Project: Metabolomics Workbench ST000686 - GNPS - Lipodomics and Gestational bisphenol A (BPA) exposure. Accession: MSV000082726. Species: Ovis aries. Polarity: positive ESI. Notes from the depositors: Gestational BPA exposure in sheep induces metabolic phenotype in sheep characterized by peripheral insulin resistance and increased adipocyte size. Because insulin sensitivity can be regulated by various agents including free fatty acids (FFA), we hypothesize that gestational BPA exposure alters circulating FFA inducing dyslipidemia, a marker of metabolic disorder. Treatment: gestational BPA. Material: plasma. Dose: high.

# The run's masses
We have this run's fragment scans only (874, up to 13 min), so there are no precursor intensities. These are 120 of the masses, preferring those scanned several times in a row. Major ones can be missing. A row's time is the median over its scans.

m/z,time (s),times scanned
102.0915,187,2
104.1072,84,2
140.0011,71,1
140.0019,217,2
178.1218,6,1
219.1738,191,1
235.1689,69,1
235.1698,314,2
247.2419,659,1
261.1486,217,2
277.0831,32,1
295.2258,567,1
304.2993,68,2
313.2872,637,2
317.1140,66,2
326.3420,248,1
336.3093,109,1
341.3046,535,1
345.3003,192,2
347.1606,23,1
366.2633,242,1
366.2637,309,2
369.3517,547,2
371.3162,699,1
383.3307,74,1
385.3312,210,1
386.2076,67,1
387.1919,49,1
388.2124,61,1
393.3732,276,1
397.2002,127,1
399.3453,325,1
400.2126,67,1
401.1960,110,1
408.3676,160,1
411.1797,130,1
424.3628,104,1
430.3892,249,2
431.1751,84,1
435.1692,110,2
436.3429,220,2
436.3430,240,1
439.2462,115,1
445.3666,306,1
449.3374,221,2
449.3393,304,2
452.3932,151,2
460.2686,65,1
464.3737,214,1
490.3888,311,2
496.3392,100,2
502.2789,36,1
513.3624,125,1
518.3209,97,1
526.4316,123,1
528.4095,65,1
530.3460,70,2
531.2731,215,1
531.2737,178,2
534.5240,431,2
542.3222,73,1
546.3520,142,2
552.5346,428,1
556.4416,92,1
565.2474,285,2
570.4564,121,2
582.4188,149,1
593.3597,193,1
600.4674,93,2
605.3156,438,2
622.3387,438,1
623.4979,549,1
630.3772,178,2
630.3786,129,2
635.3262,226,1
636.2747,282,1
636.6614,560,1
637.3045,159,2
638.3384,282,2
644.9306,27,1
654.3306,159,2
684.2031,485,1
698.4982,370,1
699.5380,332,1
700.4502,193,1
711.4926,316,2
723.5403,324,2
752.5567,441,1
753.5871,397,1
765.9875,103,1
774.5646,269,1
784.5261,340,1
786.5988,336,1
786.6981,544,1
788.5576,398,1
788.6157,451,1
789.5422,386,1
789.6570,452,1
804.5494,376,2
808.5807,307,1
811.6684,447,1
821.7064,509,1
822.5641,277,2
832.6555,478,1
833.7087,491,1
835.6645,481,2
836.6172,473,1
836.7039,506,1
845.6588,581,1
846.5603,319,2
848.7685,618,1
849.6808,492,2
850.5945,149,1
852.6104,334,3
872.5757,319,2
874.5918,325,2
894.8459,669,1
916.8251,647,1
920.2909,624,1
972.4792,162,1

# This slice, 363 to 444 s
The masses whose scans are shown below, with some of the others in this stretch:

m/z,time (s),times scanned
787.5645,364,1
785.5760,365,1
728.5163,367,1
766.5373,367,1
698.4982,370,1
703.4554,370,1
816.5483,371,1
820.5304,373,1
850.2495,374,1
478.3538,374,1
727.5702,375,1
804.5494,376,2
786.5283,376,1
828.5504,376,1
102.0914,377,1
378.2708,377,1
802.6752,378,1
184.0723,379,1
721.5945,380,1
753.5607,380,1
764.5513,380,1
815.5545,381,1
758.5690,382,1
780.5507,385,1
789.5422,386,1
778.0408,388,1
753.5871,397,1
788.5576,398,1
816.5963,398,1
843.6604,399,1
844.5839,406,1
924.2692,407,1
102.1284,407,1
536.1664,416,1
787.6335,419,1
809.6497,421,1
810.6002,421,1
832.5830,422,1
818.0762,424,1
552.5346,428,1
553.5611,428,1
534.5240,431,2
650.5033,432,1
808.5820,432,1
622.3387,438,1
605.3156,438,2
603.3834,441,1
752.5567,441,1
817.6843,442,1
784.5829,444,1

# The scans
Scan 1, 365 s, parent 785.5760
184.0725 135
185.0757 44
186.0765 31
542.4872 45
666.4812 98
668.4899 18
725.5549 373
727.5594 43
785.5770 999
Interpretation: Tentative composition C43H82N2O8P+.
Assigned peaks:
  785.5770 = C43H82N2O8P+ (precursor)
  725.5549 = C41H78N2O6P+ loss of C2H4O2
  666.4812 = C38H69NO6P+
  184.0725 = C5H15NO4P+

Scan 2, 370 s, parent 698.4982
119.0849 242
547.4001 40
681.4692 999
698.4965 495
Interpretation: Tentative composition C42H68NO7+.
Assigned peaks:
  698.4965 = C42H68NO7+ (precursor)
  681.4692 = C42H65O7+ loss of NH3
  119.0849 = C9H11+
Possible structures for C42H64O7 [M+NH4]+ (probability):
  CCCCCCCCCCCCCCCCCC(=O)OCC(O)C1OC(c2ccc(C)c(C)c2)OC2COC(c3ccc(C)c(C)c3)OC21 14%
  something else 86%

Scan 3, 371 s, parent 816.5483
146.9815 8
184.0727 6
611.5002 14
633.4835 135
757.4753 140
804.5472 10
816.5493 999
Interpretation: Likely formula C45H80NO8P ([M+Na]+, ion C45H80NNaO8P+). Class: Glycerophospholipids.
Assigned peaks:
  816.5493 = C45H80NNaO8P+ (precursor)
  757.4753 = C42H71NaO8P+ loss of C3H9N
  146.9815 = C2H5NaO4P+

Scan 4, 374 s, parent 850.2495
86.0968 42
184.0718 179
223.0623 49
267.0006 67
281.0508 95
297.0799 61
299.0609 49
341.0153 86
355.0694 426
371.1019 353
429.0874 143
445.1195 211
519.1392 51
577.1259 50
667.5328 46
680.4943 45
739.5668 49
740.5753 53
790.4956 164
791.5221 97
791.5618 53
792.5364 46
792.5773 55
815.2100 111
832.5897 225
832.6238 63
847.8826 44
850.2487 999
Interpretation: Mass differences fit H2O + NH3 to 815.2100. By mass alone: 86.0968 C5H12N+. No formula scored well. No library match.

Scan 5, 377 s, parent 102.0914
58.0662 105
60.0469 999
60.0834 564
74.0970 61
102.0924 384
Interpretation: Tentative composition C5H12NO+.

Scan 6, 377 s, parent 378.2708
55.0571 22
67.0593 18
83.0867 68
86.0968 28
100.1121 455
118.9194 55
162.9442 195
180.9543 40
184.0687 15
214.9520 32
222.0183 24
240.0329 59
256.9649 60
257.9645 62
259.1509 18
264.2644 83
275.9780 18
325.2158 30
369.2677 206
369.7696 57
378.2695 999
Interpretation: By mass alone: 100.1121 C6H14N+, 86.0968 C5H12N+. No formula scored well. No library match.

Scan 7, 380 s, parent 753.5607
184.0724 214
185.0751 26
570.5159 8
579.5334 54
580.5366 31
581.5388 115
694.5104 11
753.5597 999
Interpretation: Tentative composition C43H79NO7P+.

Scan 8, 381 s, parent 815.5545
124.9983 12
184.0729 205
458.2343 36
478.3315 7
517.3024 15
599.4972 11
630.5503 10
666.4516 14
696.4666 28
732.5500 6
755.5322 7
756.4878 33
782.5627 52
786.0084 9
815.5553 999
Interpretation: Tentative composition C43H80N2O10P+.
Assigned peaks:
  815.5553 = C43H80N2O10P+ (precursor)
  756.4878 = C41H73O10P+•
  184.0729 = C5H15NO4P+

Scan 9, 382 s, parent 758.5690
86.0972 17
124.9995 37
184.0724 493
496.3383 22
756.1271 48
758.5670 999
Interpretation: Fragments are those of a phosphatidylcholine. Mass fits PC 34:2, C42H80NO8P, as [M+H]+.
Assigned peaks:
  758.5670 = C42H81NO8P+ (precursor)
  496.3383 = C24H51NO7P+
  184.0724 = C5H15NO4P+
  124.9995 = C2H6O4P+

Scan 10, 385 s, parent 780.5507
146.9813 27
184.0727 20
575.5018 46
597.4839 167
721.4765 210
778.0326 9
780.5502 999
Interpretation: Elutes with scan 9, and the two masses fit one molecule, C42H80NO8P, as [M+H]+ there and [M+Na]+ here. The ion is then C42H80NNaO8P+.
Assigned peaks:
  780.5502 = C42H80NNaO8P+ (precursor)
  721.4765 = C39H71NaO8P+ loss of C3H9N
  146.9813 = C2H5NaO4P+

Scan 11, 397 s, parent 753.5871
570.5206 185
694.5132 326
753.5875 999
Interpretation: Probably SM 36:1;O2, C41H83N2O6P, as [M+Na]+.
Assigned peaks:
  753.5875 = C41H83N2NaO6P+ (precursor)
  694.5132 = C38H74NNaO6P+ loss of C3H9N

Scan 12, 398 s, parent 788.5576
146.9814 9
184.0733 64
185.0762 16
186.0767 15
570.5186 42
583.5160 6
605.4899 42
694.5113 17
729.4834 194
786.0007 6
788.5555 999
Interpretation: Probably PC O-36:5, C44H80NO7P, as [M+Na]+.
Assigned peaks:
  788.5555 = C44H80NNaO7P+ (precursor)
  729.4834 = C41H71NaO7P+ loss of C3H9N
  570.5186 = C36H69NNaO2+
  146.9814 = C2H5NaO4P+

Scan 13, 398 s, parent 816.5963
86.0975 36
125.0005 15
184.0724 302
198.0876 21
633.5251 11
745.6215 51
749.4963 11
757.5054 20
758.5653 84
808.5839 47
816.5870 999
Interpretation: Likely formula C48H82NO7P ([M+H]+, ion C48H83NO7P+).
Assigned peaks:
  816.5870 = C48H83NO7P+ (precursor)
  198.0876 = C6H17NO4P+
  184.0724 = C5H15NO4P+
  125.0005 = C2H6O4P+

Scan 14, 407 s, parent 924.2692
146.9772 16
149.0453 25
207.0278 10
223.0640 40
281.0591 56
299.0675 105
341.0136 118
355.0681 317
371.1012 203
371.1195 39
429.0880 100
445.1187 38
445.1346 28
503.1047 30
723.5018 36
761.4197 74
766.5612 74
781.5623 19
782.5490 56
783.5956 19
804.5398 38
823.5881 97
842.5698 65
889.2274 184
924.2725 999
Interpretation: Likely siloxane background ion. A better scan would help confirm this.

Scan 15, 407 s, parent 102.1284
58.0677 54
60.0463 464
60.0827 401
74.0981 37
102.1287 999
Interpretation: Tentative composition C6H16N+.

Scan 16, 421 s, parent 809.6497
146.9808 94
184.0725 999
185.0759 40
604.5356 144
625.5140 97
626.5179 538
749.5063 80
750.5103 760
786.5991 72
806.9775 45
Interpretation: Tentative composition C47H90N2O6P+. A better scan would help confirm this.

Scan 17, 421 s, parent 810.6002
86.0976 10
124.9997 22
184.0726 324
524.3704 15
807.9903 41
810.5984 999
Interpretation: PC 38:4, C46H84NO8P, [M+H]+; phosphatidylcholine by its class-specific fragments.
Assigned peaks:
  810.5984 = C46H85NO8P+ (precursor)
  524.3704 = C26H55NO7P+
  184.0726 = C5H15NO4P+
  124.9997 = C2H6O4P+

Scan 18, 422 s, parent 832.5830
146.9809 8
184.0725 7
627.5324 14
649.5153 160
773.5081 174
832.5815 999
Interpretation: Elutes with scan 17, and the two masses fit one molecule, C46H84NO8P, as [M+H]+ there and [M+Na]+ here. That would make the ion C46H84NNaO8P+.
Assigned peaks:
  832.5815 = C46H84NNaO8P+ (precursor)
  773.5081 = C43H75NaO8P+ loss of C3H9N
  146.9809 = C2H5NaO4P+

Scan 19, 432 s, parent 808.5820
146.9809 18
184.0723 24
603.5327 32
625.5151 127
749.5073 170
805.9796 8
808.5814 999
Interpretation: Tentative composition C44H84NNaO8P+. Class: Glycerophospholipids.
Assigned peaks:
  808.5814 = C44H84NNaO8P+ (precursor)
  749.5073 = C41H75NaO8P+ loss of C3H9N
  146.9809 = C2H5NaO4P+

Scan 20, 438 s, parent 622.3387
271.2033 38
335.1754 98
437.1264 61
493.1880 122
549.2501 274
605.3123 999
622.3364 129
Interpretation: Likely Bis (2,4-di-tert-butylphenyl) pentaerythritol diphosphite, CC(C)(C)c1ccc(OP2OCC3(CO2)COP(Oc2ccc(C(C)(C)C)cc2C(C)(C)C)OC3)c(C(C)(C)C)c1 (C33H50O6P2, [M+NH4]+).
Assigned peaks:
  622.3364 = C33H54NO6P2+ (precursor)
  605.3123 = C33H51O6P2+ loss of NH3
  549.2501 = C29H43O6P2+ loss of C4H11N
  493.1880 = C25H35O6P2+
  437.1264 = C21H27O6P2+
Possible structures for C33H50O6P2 [M+NH4]+ (probability):
  Bis (2,4-di-tert-butylphenyl) pentaerythritol diphosphite, CC(C)(C)c1ccc(OP2OCC3(CO2)COP(Oc2ccc(C(C)(C)C)cc2C(C)(C)C)OC3)c(C(C)(C)C)c1 71%
  something else 29%

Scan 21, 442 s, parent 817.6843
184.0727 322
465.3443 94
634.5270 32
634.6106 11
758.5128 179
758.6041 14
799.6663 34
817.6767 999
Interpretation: Probably SM 41:1;O3, C46H93N2O7P, as [M+H]+.
Assigned peaks:
  817.6767 = C46H94N2O7P+ (precursor)
  799.6663 = C46H92N2O6P+ loss of H2O
  758.6041 = C43H85NO7P+ loss of C3H9N
  465.3443 = C23H50N2O5P+
  184.0727 = C5H15NO4P+

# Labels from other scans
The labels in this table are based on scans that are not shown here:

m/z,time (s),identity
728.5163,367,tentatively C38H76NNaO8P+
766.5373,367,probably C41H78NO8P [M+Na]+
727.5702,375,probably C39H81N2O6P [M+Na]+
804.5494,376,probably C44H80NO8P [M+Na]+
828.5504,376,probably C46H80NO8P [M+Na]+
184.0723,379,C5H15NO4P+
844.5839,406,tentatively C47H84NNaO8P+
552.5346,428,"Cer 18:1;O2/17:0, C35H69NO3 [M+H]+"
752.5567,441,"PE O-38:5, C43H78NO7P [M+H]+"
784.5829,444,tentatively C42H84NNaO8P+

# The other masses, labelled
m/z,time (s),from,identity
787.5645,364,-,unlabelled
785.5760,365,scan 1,tentatively C43H82N2O8P+
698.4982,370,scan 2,tentatively C42H68NO7+
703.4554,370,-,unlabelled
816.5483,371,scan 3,probably C45H80NO8P [M+Na]+
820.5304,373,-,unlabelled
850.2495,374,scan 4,unlabelled
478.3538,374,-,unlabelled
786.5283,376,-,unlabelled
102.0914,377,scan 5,tentatively C5H12NO+
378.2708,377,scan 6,unlabelled
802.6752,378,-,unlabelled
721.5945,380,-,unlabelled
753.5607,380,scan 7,perhaps an isotope peak of C43H79NO7P+
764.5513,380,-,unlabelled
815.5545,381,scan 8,tentatively C43H80N2O10P+
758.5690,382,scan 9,"PC 34:2, C42H80NO8P [M+H]+"
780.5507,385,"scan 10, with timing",probably [M+Na]+ of the molecule that gives 758.5690 (PC 34:2)
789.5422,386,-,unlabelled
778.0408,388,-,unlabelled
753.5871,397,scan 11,"likely SM 36:1;O2, C41H83N2O6P [M+Na]+"
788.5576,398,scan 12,"likely PC O-36:5, C44H80NO7P [M+Na]+"
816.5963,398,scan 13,probably C48H82NO7P [M+H]+
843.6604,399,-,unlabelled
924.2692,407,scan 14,probably a siloxane background ion
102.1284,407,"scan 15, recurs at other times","tentatively C6H16N+ (perhaps background, or a peak's tail)"
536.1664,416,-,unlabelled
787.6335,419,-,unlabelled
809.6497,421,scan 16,tentatively C47H90N2O6P+
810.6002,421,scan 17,"PC 38:4, C46H84NO8P [M+H]+"
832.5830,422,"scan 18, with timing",probably [M+Na]+ of the molecule that gives 810.6002 (PC 38:4)
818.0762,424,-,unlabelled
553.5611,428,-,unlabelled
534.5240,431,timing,probably [M+H-H2O]+ of the molecule that gives 552.5346 (Cer 18:1;O2/17:0)
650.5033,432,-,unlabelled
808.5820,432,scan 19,tentatively C44H84NNaO8P+
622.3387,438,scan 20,"likely Bis (2,4-di-tert-butylphenyl) pentaerythritol diphosphite, C33H50O6P2 [M+NH4]+, usually a lab contaminant"
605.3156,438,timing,"probably [M+H]+ of the molecule that gives 622.3387 (C33H50O6P2), usually a lab contaminant"
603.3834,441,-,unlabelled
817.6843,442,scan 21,"likely SM 41:1;O3, C46H93N2O7P [M+H]+"

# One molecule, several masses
- At 382 s, 2 masses probably come from one molecule, PC 34:2 (C42H80NO8P): 758.5690 [M+H]+ and 780.5507 [M+Na]+.
- At 421 s, 2 masses probably come from one molecule, PC 38:4 (C46H84NO8P): 810.6002 [M+H]+ and 832.5830 [M+Na]+.
- At 428 s, 2 masses probably come from one molecule, Cer 18:1;O2/17:0 (C35H69NO3): 552.5346 [M+H]+ and 534.5240 [M+H-H2O]+.
- At 438 s, 2 masses probably come from one molecule, likely Bis (2,4-di-tert-butylphenyl) pentaerythritol diphosphite (C33H50O6P2), usually a lab contaminant: 622.3387 [M+NH4]+ and 605.3156 [M+H]+.